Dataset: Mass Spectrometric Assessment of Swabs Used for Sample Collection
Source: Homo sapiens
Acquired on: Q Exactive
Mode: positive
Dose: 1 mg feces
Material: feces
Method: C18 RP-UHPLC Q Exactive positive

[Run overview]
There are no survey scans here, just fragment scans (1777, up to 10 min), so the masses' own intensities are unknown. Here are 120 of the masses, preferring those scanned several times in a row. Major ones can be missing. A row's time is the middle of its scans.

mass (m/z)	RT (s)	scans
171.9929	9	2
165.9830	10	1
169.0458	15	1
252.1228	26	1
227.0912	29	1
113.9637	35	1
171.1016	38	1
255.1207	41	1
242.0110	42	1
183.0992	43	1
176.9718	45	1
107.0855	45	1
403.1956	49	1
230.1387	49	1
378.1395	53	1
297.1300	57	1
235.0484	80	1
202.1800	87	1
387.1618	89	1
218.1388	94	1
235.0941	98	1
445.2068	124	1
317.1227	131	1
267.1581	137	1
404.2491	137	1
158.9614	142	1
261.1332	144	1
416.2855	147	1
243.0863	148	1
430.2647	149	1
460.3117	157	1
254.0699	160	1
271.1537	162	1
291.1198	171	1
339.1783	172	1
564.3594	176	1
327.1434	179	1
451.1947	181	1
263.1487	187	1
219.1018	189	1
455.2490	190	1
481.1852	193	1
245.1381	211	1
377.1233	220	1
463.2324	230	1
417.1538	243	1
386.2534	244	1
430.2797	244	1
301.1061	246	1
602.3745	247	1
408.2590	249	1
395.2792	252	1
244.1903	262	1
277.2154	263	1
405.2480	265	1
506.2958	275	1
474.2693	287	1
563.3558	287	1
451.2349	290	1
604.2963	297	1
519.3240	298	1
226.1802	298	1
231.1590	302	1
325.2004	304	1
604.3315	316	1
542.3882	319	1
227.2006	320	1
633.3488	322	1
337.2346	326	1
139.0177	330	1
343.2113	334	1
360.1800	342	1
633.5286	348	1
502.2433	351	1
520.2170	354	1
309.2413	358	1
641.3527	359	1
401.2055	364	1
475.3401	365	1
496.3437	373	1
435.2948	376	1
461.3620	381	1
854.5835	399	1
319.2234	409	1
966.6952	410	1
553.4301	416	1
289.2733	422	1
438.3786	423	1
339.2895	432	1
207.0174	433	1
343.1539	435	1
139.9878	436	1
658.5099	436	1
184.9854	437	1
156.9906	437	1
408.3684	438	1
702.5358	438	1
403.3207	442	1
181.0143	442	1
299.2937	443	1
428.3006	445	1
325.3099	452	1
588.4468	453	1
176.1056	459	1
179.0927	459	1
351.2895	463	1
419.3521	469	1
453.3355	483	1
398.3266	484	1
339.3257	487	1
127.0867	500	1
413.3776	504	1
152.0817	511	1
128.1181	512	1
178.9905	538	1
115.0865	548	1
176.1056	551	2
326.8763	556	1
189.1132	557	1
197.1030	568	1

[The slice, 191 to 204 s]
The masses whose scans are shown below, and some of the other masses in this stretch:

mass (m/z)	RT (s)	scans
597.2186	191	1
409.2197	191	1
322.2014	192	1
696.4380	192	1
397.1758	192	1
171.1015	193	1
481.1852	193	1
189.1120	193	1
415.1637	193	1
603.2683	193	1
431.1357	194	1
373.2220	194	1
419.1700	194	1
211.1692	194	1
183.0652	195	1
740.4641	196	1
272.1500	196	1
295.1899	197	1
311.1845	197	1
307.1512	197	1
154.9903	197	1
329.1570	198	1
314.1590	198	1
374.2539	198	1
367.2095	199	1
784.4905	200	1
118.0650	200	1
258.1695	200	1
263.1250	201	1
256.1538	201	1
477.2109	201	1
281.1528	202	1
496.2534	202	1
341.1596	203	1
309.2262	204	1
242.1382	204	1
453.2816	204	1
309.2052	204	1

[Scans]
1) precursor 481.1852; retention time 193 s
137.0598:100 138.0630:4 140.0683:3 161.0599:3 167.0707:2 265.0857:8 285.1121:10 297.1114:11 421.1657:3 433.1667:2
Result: Ion formula probably C27H29O8+. (p = 0.86).
Fragment ions:
- 137.0598: C8H9O2+
- 265.0857: C17H13O3+
- 285.1121: C17H17O4+ (loss of C10H12O4)
- 297.1114: C18H17O4+ (loss of C9H12O4)

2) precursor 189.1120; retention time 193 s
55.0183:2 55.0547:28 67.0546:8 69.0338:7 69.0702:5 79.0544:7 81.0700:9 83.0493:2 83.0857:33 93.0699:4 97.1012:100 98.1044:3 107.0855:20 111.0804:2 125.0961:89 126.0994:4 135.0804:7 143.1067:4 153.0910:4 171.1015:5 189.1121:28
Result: [M+H]+, C9H16O4, C(CCCCC(=O)O)CCC(=O)O, Azelaic acid [level 2].
Fragment ions:
- 55.0183: C3H3O+ (loss of C6H14O3)
- 55.0547: C4H7+ (loss of C5H10O4)
- 67.0546: C5H7+ (loss of C4H10O4)
- 69.0338: C4H5O+ (loss of C5H12O3)
- 69.0702: C5H9+ (loss of C4H8O4)
- 79.0544: C6H7+
- 81.0700: C6H9+ (loss of C3H8O4)
- 83.0493: C5H7O+ (loss of C4H10O3)
- 83.0857: C6H11+ (loss of C3H6O4)
- 93.0699: C7H9+
- 97.1012: C7H13+ (loss of C2H4O4)
- 107.0855: C8H11+
- 111.0804: C7H11O+ (loss of C2H6O3)
- 125.0961: C8H13O+ (loss of CH2O2 + H2O)
- 135.0804: C9H11O+ (loss of 3 H2O)
- 143.1067: C8H15O2+ (loss of CH2O2)
- 153.0910: C9H13O2+ (loss of 2 H2O)
- 171.1015: C9H15O3+ (loss of H2O)
- 189.1121: precursor

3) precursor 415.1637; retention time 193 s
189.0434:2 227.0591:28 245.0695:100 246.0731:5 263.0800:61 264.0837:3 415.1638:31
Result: Ranked ion formulas (unconfirmed): C16H33O8P2+ 0.43; C17H27N4O6S+ 0.12.

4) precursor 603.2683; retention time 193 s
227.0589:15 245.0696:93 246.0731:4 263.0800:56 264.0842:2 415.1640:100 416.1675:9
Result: Ranked ion formulas (unconfirmed): C32H40N2NaO8+ 0.08.

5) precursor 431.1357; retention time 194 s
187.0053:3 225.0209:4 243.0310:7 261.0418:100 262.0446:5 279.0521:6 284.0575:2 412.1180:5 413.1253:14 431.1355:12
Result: Precursor loses H2O to 413.1253. Ranked ion formulas (unconfirmed): C23H19N4O5+ 0.15.

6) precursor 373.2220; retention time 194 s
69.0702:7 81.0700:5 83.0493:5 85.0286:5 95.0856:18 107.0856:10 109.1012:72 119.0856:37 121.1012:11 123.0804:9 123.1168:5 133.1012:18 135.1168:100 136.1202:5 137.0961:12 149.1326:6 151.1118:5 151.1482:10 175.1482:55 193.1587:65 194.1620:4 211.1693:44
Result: C19H33O7+; most likely C19H32O7 as [M+H]+. No structure assigned. (p = 0.98).
Fragment ions:
- 69.0702: C5H9+
- 81.0700: C6H9+
- 83.0493: C5H7O+
- 85.0286: C4H5O2+
- 95.0856: C7H11+
- 107.0856: C8H11+
- 109.1012: C8H13+
- 119.0856: C9H11+
- 121.1012: C9H13+
- 123.0804: C8H11O+
- 123.1168: C9H15+
- 133.1012: C10H13+
- 135.1168: C10H15+
- 137.0961: C9H13O+
- 149.1326: C11H17+
- 151.1118: C10H15O+
- 151.1482: C11H19+
- 175.1482: C13H19+ (loss of C6H14O7)
- 193.1587: C13H21O+ (loss of C6H12O6)
- 211.1693: C13H23O2+ (loss of C6H10O5)
Candidates for C19H32O7 [M+H]+, with the chance of each:
- CC1=CC(=O)CC(C)(C)C1CCC(C)OC1OC(CO)C(O)C(O)C1O: 0.12
- other: 0.88

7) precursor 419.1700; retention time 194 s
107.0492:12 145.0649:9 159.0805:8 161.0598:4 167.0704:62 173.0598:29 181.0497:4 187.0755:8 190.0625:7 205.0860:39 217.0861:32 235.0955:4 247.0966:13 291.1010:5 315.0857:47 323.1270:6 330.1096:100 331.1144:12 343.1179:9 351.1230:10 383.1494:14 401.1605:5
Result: Tentative: syringaresinol (C22H26O8, [M+H]+), COc1cc(C2OCC3C(c4cc(OC)c(O)c(OC)c4)OCC23)cc(OC)c1O, or a close isomer.
Fragment ions:
- 107.0492: C7H7O+
- 145.0649: C10H9O+
- 167.0704: C9H11O3+
- 173.0598: C11H9O2+
- 181.0497: C9H9O4+
- 187.0755: C12H11O2+
- 205.0860: C12H13O3+
- 217.0861: C13H13O3+
- 235.0955: C13H15O4+ (loss of C9H12O4)
- 247.0966: C14H15O4+ (loss of C8H12O4)
- 291.1010: C19H15O3+
- 315.0857: C17H15O6+ (loss of C5H12O2)
- 330.1096: C18H18O6+•
- 343.1179: C19H19O6+ (loss of C3H8O2)
- 351.1230: C21H19O5+

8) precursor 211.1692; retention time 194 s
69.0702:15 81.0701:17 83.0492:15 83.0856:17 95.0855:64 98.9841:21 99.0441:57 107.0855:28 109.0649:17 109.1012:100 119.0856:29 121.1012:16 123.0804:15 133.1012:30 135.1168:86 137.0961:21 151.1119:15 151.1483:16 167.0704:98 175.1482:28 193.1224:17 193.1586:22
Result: C13H23O2+; most likely C13H22O2 as [M+H]+. No structure assigned. (p = 0.81).
Fragment ions:
- 69.0702: C5H9+ (loss of C8H14O2)
- 81.0701: C6H9+ (loss of C7H14O2)
- 83.0492: C5H7O+ (loss of C8H16O)
- 83.0856: C6H11+ (loss of C7H12O2)
- 95.0855: C7H11+ (loss of C6H12O2)
- 99.0441: C5H7O2+ (loss of C8H16)
- 107.0855: C8H11+ (loss of C5H12O2)
- 109.0649: C7H9O+ (loss of C6H14O)
- 109.1012: C8H13+ (loss of C5H10O2)
- 121.1012: C9H13+ (loss of C4H10O2)
- 123.0804: C8H11O+ (loss of C5H12O)
- 133.1012: C10H13+
- 135.1168: C10H15+ (loss of C3H8O2)
- 137.0961: C9H13O+ (loss of C4H10O)
- 151.1119: C10H15O+ (loss of C3H8O)
- 151.1483: C11H19+ (loss of C2H4O2)
- 175.1482: C13H19+ (loss of 2 H2O)
- 193.1586: C13H21O+ (loss of H2O)

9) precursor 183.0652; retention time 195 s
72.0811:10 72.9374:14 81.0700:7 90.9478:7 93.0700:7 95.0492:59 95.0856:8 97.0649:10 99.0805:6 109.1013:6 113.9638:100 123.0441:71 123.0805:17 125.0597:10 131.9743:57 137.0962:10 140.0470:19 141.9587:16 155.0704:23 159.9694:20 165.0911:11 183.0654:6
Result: C9H11O4+; most likely C9H10O4 as [M+H]+. No structure assigned. Much of the strong signal is not assigned to this ion.

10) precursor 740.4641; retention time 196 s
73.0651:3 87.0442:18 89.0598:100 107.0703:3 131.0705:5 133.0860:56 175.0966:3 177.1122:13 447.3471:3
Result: Likely HO-PEG16-OH, OCCOCCOCCOCCOCCOCCOCCOCCOCCOCCOCCOCCOCCOCCOCCOCCO (C32H66O17, [M+NH4]+). (p = 0.84). Class: Organooxygen compounds.
Fragment ions:
- 87.0442: C4H7O2+
- 89.0598: C4H9O2+ from *CCOCCO
- 131.0705: C6H11O3+
- 133.0860: C6H13O3+ from *CCOCCOCCO
- 177.1122: C8H17O4+ from *CCOCCOCCOCCO
Candidates for C32H66O17 [M+NH4]+, with the chance of each:
- HO-PEG16-OH, OCCOCCOCCOCCOCCOCCOCCOCCOCCOCCOCCOCCOCCOCCOCCOCCO: 0.84
- other: 0.16

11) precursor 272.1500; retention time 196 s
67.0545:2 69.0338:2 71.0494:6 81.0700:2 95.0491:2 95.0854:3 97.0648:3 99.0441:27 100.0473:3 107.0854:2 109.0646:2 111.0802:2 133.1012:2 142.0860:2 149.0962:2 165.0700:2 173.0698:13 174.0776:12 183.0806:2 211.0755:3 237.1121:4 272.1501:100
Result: Ion formula C14H18N5O+; adduct and structure open. This scan alone may not settle the call. (p = 0.94).
Fragment ions:
- 67.0545: C5H7+
- 69.0338: C4H5O+
- 71.0494: C4H7O+
- 81.0700: C6H9+ (loss of C8H9N5O)
- 95.0491: C6H7O+ (loss of C8H11N5)
- 95.0854: C7H11+ (loss of C7H7N5O)
- 97.0648: C6H9O+ (loss of C8H9N5)
- 107.0854: C8H11+ (loss of C6H7N5O)
- 109.0646: C7H9O+ (loss of C7H9N5)
- 111.0802: C7H11O+ (loss of C7H7N5)
- 133.1012: C10H13+ (loss of C4H5N5O)
- 149.0962: C10H13O+ (loss of C4H5N5)
- 173.0698: C8H7N5+•
- 174.0776: C8H8N5+ (loss of C6H10O)
- 272.1501: precursor

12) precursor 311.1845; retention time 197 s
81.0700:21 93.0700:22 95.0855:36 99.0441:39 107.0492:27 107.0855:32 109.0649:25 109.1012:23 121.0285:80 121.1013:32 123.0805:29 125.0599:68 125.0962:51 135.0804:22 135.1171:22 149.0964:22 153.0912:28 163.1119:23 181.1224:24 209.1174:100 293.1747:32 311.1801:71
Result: Reads as calcium adduct ion (CaC11H31N2O5+). (p = 0.59)

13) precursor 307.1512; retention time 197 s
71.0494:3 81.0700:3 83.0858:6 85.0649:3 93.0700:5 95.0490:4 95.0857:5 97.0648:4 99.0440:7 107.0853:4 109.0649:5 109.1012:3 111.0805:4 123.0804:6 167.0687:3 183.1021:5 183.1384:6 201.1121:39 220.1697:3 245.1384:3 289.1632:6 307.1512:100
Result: Ion formula probably C15H24NaO5+. (p = 0.69).
Fragment ions:
- 71.0494: C4H7O+
- 81.0700: C6H9+
- 83.0858: C6H11+
- 85.0649: C5H9O+
- 93.0700: C7H9+
- 95.0490: C6H7O+
- 95.0857: C7H11+
- 97.0648: C6H9O+
- 99.0440: C5H7O2+
- 107.0853: C8H11+
- 109.0649: C7H9O+ (loss of C8H15NaO4)
- 109.1012: C8H13+ (loss of C7H11NaO5)
- 111.0805: C7H11O+ (loss of C8H13NaO4)
- 123.0804: C8H11O+ (loss of C7H13NaO4)
- 167.0687: C7H12NaO3+ (loss of C8H12O2)
- 183.1021: C10H15O3+ (loss of C5H9NaO2)
- 183.1384: C11H19O2+ (loss of C4H5NaO3)
- 201.1121: C10H17O4+ (loss of C5H7NaO)
- 245.1384: C12H21O5+ (loss of C3H3Na)
- 307.1512: precursor

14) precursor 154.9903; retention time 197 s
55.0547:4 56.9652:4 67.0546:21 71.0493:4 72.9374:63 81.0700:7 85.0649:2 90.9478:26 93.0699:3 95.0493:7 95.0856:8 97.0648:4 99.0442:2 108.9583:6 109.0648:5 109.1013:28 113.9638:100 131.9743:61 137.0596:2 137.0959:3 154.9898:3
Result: Reads as iron adduct ion (FeC4H7N2O+). (p = 0.95)

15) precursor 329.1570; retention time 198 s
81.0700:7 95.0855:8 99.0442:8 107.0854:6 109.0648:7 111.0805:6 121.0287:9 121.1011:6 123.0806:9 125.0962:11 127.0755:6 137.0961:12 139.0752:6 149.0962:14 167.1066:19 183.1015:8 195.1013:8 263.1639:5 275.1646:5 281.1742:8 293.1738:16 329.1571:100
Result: Small ions: 149.0962 C10H13O+, 127.0755 C7H11O2+, 123.0806 C8H11O+, 121.1011 C9H13+, 107.0854 C8H11+, 99.0442 C5H7O2+, 95.0855 C7H11+, 81.0700 C6H9+.

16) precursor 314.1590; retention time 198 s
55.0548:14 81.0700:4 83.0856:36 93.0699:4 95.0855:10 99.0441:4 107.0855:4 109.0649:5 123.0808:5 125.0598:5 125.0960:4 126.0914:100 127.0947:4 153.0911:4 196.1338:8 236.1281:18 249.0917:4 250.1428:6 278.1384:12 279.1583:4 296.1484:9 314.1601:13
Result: Ion formula C15H24NO6+; adduct and structure open. (p = 0.97).
Fragment ions:
- 55.0548: C4H7+
- 83.0856: C6H11+
- 95.0855: C7H11+
- 99.0441: C5H7O2+
- 107.0855: C8H11+
- 109.0649: C7H9O+
- 123.0808: C8H11O+ (loss of C7H13NO5)
- 125.0598: C7H9O2+ (loss of C8H15NO4)
- 126.0914: C7H12NO+ (loss of C8H12O5)
- 196.1338: C11H18NO2+ (loss of C4H6O4)
- 236.1281: C13H18NO3+ (loss of C2H6O3)
- 250.1428: C14H20NO3+ (loss of CH2O2 + H2O)
- 278.1384: C15H20NO4+ (loss of 2 H2O)
- 296.1484: C15H22NO5+ (loss of H2O)
- 314.1601: precursor

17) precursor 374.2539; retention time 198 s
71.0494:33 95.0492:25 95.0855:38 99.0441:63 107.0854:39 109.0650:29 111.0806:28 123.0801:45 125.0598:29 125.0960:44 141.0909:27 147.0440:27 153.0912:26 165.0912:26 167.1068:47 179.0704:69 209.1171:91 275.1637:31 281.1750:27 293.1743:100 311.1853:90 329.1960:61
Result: C19H36NO6+; most likely C19H32O6 as [M+NH4]+. No structure assigned. (p = 0.83).
Fragment ions:
- 71.0494: C4H7O+
- 95.0492: C6H7O+
- 95.0855: C7H11+
- 99.0441: C5H7O2+
- 107.0854: C8H11+
- 109.0650: C7H9O+
- 111.0806: C7H11O+
- 123.0801: C8H11O+
- 125.0598: C7H9O2+
- 125.0960: C8H13O+
- 141.0909: C8H13O2+
- 147.0440: C9H7O2+
- 153.0912: C9H13O2+
- 165.0912: C10H13O2+
- 167.1068: C10H15O2+
- 179.0704: C10H11O3+
- 275.1637: C17H23O3+
- 281.1750: C16H25O4+
- 293.1743: C17H25O4+
- 311.1853: C17H27O5+
- 329.1960: C17H29O6+ (loss of C2H7N)

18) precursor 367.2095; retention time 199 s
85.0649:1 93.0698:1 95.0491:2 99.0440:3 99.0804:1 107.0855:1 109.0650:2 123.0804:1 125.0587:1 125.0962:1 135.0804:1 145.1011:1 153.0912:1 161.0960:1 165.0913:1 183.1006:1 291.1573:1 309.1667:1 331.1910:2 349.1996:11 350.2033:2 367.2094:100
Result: C18H32NaO6+; most likely C18H32O6 as [M+Na]+. No structure assigned. (p = 0.87).
Fragment ions:
- 85.0649: C5H9O+
- 93.0698: C7H9+
- 95.0491: C6H7O+
- 99.0440: C5H7O2+
- 99.0804: C6H11O+
- 107.0855: C8H11+
- 109.0650: C7H9O+
- 123.0804: C8H11O+
- 125.0962: C8H13O+
- 135.0804: C9H11O+
- 145.1011: C11H13+
- 153.0912: C9H13O2+
- 161.0960: C11H13O+
- 165.0913: C10H13O2+
- 183.1006: C10H15O3+ (loss of C8H17NaO3)
- 291.1573: C15H24NaO4+ (loss of C3H8O2)
- 309.1667: C15H26NaO5+ (loss of C3H6O)
- 349.1996: C18H30NaO5+ (loss of H2O)
- 367.2094: precursor
Candidates for C18H32O6 [M+Na]+, with the chance of each:
- delta14-9-PhytoF, CCC(O)C=CC(O)C1CC(O)C(CCCCCCCC(=O)O)O1: 0.09
- delta10-13-PhytoF, CCC1OC(C(O)C=CC(O)CCCCCCCC(=O)O)CC1O: 0.05
- FA 18:2+4O, CCC(O)C1CC(O)C(C=CC(O)CCCCCCCC(=O)O)O1: 0.04
- delta14-10-PhytoF, CCC(O)C=CC1OC(C(O)CCCCCCCC(=O)O)CC1O: 0.03
- other: 0.79

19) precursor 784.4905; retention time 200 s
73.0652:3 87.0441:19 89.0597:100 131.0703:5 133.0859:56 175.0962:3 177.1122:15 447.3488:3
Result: Likely HO-PEG17-OH, OCCOCCOCCOCCOCCOCCOCCOCCOCCOCCOCCOCCOCCOCCOCCOCCOCCO (C34H70O18, [M+NH4]+). (p = 0.87). Class: Organooxygen compounds.
Fragment ions:
- 87.0441: C4H7O2+
- 89.0597: C4H9O2+ from *CCOCCO
- 131.0703: C6H11O3+
- 133.0859: C6H13O3+ from *CCOCCOCCO
- 177.1122: C8H17O4+ from *CCOCCOCCOCCO
Candidates for C34H70O18 [M+NH4]+, with the chance of each:
- HO-PEG17-OH, OCCOCCOCCOCCOCCOCCOCCOCCOCCOCCOCCOCCOCCOCCOCCOCCOCCO: 0.87
- other: 0.13

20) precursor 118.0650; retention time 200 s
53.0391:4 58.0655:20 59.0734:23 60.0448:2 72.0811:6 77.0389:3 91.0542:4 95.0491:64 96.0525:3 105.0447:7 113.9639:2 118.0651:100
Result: Ion formula C8H8N+; adduct and structure open.

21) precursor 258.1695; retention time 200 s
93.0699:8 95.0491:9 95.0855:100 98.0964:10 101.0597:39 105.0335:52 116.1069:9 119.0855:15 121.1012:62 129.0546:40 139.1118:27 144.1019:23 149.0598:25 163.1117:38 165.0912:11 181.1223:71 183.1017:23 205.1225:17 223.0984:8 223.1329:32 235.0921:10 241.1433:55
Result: Ion formula C13H24NO4+; adduct and structure open. (p = 1.00).
Fragment ions:
- 93.0699: C7H9+ (loss of C6H15NO4)
- 95.0491: C6H7O+ (loss of C7H17NO3)
- 95.0855: C7H11+ (loss of C6H13NO4)
- 101.0597: C5H9O2+ (loss of C8H15NO2)
- 105.0335: C7H5O+
- 119.0855: C9H11+
- 121.1012: C9H13+ (loss of C4H11NO4)
- 129.0546: C6H9O3+ (loss of C7H15NO)
- 139.1118: C9H15O+ (loss of C4H9NO3)
- 163.1117: C11H15O+
- 165.0912: C10H13O2+
- 181.1223: C11H17O2+ (loss of C2H7NO2)
- 183.1017: C10H15O3+ (loss of C3H9NO)
- 205.1225: C13H17O2+ (loss of 2 H2O + NH3)
- 223.1329: C13H19O3+ (loss of H2O + NH3)
- 241.1433: C13H21O4+ (loss of NH3)

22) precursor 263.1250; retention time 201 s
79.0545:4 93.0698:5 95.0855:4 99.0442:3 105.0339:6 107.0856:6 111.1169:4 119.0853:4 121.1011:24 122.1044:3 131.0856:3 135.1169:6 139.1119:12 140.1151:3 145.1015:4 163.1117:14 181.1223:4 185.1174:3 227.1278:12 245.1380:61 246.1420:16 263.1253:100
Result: Ion formula C13H20NaO4+; adduct and structure open. This ion alone may not settle the call.

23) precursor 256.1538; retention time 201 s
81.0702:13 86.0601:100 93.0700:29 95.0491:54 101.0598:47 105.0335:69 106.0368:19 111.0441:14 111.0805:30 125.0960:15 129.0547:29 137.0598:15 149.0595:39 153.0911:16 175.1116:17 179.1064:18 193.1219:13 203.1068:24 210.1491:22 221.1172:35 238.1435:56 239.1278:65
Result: Ion formula probably C13H22NO4+. (p = 0.82).
Fragment ions:
- 81.0702: C6H9+ (loss of C7H13NO4)
- 93.0700: C7H9+ (loss of C6H13NO4)
- 95.0491: C6H7O+ (loss of C7H15NO3)
- 101.0598: C5H9O2+ (loss of C8H13NO2)
- 105.0335: C7H5O+
- 111.0441: C6H7O2+ (loss of C7H15NO2)
- 111.0805: C7H11O+ (loss of C6H11NO3)
- 125.0960: C8H13O+ (loss of C5H9NO3)
- 129.0547: C6H9O3+ (loss of C7H13NO)
- 137.0598: C8H9O2+ (loss of C5H13NO2)
- 153.0911: C9H13O2+ (loss of C4H9NO2)
- 175.1116: C12H15O+
- 179.1064: C11H15O2+ (loss of C2H7NO2)
- 193.1219: C12H17O2+ (loss of CH5NO2)
- 203.1068: C13H15O2+ (loss of 2 H2O + NH3)
- 210.1491: C12H20NO2+ (loss of CH2O2)
- 221.1172: C13H17O3+ (loss of H2O + NH3)
- 238.1435: C13H20NO3+ (loss of H2O)
- 239.1278: C13H19O4+ (loss of NH3)

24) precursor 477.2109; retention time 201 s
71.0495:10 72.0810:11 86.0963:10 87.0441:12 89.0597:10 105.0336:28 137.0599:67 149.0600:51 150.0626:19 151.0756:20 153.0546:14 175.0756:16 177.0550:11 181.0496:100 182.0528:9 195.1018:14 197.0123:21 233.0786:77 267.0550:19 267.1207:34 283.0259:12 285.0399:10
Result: Tentatively O=C(CCc1ccc(O)cc1)CC(CCc1ccc(O)cc1)OC1OC(CO)C(O)C(O)C1O or a related isomer (C25H32O9, [M+H]+). This ion alone may not settle the call. (p = 0.53).
Fragment ions:
- 71.0495: C4H7O+
- 87.0441: C4H7O2+
- 89.0597: C4H9O2+
- 105.0336: C7H5O+
- 137.0599: C8H9O2+
- 149.0600: C9H9O2+
- 151.0756: C9H11O2+
- 153.0546: C8H9O3+
- 175.0756: C11H11O2+
- 177.0550: C10H9O3+
- 181.0496: C9H9O4+
- 195.1018: C11H15O3+

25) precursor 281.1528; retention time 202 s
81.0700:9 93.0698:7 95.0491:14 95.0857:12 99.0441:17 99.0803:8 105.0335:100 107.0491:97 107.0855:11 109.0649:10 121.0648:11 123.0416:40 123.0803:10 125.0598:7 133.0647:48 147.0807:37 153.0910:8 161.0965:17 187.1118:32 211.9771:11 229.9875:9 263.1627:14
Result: Ion formula probably C19H21O2+. (p = 0.81).
Fragment ions:
- 81.0700: C6H9+
- 93.0698: C7H9+ (loss of C12H12O2)
- 95.0491: C6H7O+ (loss of C13H14O)
- 95.0857: C7H11+ (loss of C12H10O2)
- 99.0441: C5H7O2+ (loss of C14H14)
- 99.0803: C6H11O+ (loss of C13H10O)
- 105.0335: C7H5O+ (loss of C12H16O)
- 107.0491: C7H7O+ (loss of C12H14O)
- 107.0855: C8H11+ (loss of C11H10O2)
- 109.0649: C7H9O+ (loss of C12H12O)
- 121.0648: C8H9O+ (loss of C11H12O)
- 123.0803: C8H11O+ (loss of C11H10O)
- 125.0598: C7H9O2+ (loss of C12H12)
- 133.0647: C9H9O+ (loss of C10H12O)
- 147.0807: C10H11O+ (loss of C9H10O)
- 153.0910: C9H13O2+ (loss of C10H8)
- 161.0965: C11H13O+ (loss of C8H8O)
- 187.1118: C13H15O+ (loss of C6H6O)

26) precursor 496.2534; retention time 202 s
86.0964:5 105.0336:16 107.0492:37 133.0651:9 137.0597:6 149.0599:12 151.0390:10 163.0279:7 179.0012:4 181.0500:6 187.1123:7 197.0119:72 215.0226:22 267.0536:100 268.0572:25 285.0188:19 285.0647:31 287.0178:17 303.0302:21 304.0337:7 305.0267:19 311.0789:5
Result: Ranked ion formulas (unconfirmed): C25H38NO9+ 0.30.

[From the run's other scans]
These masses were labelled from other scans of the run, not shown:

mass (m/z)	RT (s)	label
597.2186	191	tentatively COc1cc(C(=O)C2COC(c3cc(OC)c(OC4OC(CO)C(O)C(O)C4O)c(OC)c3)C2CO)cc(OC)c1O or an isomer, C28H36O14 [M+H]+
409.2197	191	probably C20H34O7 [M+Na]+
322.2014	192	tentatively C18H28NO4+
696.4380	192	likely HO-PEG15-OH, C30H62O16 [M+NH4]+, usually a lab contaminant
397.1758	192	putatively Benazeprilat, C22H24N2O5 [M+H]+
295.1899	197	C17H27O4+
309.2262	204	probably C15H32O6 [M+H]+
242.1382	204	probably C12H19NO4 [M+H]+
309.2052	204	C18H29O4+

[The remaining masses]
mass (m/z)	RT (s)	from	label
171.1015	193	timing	probably [M+H-H2O]+ of the molecule that gives 189.1120 (putatively Azelaic acid)
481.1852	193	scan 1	tentatively C27H29O8+
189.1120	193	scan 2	putatively Azelaic acid, C9H16O4 [M+H]+
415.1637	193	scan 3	no label
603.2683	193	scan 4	no label
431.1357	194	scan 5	no label
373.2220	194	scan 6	probably C19H32O7 [M+H]+
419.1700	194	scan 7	tentatively syringaresinol or an isomer, C22H26O8 [M+H]+
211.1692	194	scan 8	probably C13H22O2 [M+H]+
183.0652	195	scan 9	probably C9H10O4 [M+H]+ (the spectrum may be mixed)
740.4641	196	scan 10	likely HO-PEG16-OH, C32H66O17 [M+NH4]+, usually a lab contaminant
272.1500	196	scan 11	probably C14H18N5O+
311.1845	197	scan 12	probably a calcium adduct ion
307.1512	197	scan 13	tentatively C15H24NaO5+
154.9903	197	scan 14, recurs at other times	probably an iron adduct ion (perhaps background, or a peak's tail)
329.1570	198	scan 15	no label
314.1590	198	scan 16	C15H24NO6+
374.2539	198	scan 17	probably C19H32O6 [M+NH4]+
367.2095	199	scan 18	probably C18H32O6 [M+Na]+
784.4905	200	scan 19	likely HO-PEG17-OH, C34H70O18 [M+NH4]+, usually a lab contaminant
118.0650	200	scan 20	probably C8H8N+
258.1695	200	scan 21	C13H24NO4+
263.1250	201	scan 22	probably C13H20NaO4+
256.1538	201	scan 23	tentatively C13H22NO4+
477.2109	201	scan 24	tentatively O=C(CCc1ccc(O)cc1)CC(CCc1ccc(O)cc1)OC1OC(CO)C(O)C(O)C1O or an isomer, C25H32O9 [M+H]+
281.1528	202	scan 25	tentatively C19H21O2+
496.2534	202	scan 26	no label
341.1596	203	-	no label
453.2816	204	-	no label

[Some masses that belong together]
- At 193 s, 2 masses probably come from one molecule, putatively Azelaic acid (C9H16O4): 189.1120 [M+H]+ and 171.1015 [M+H-H2O]+.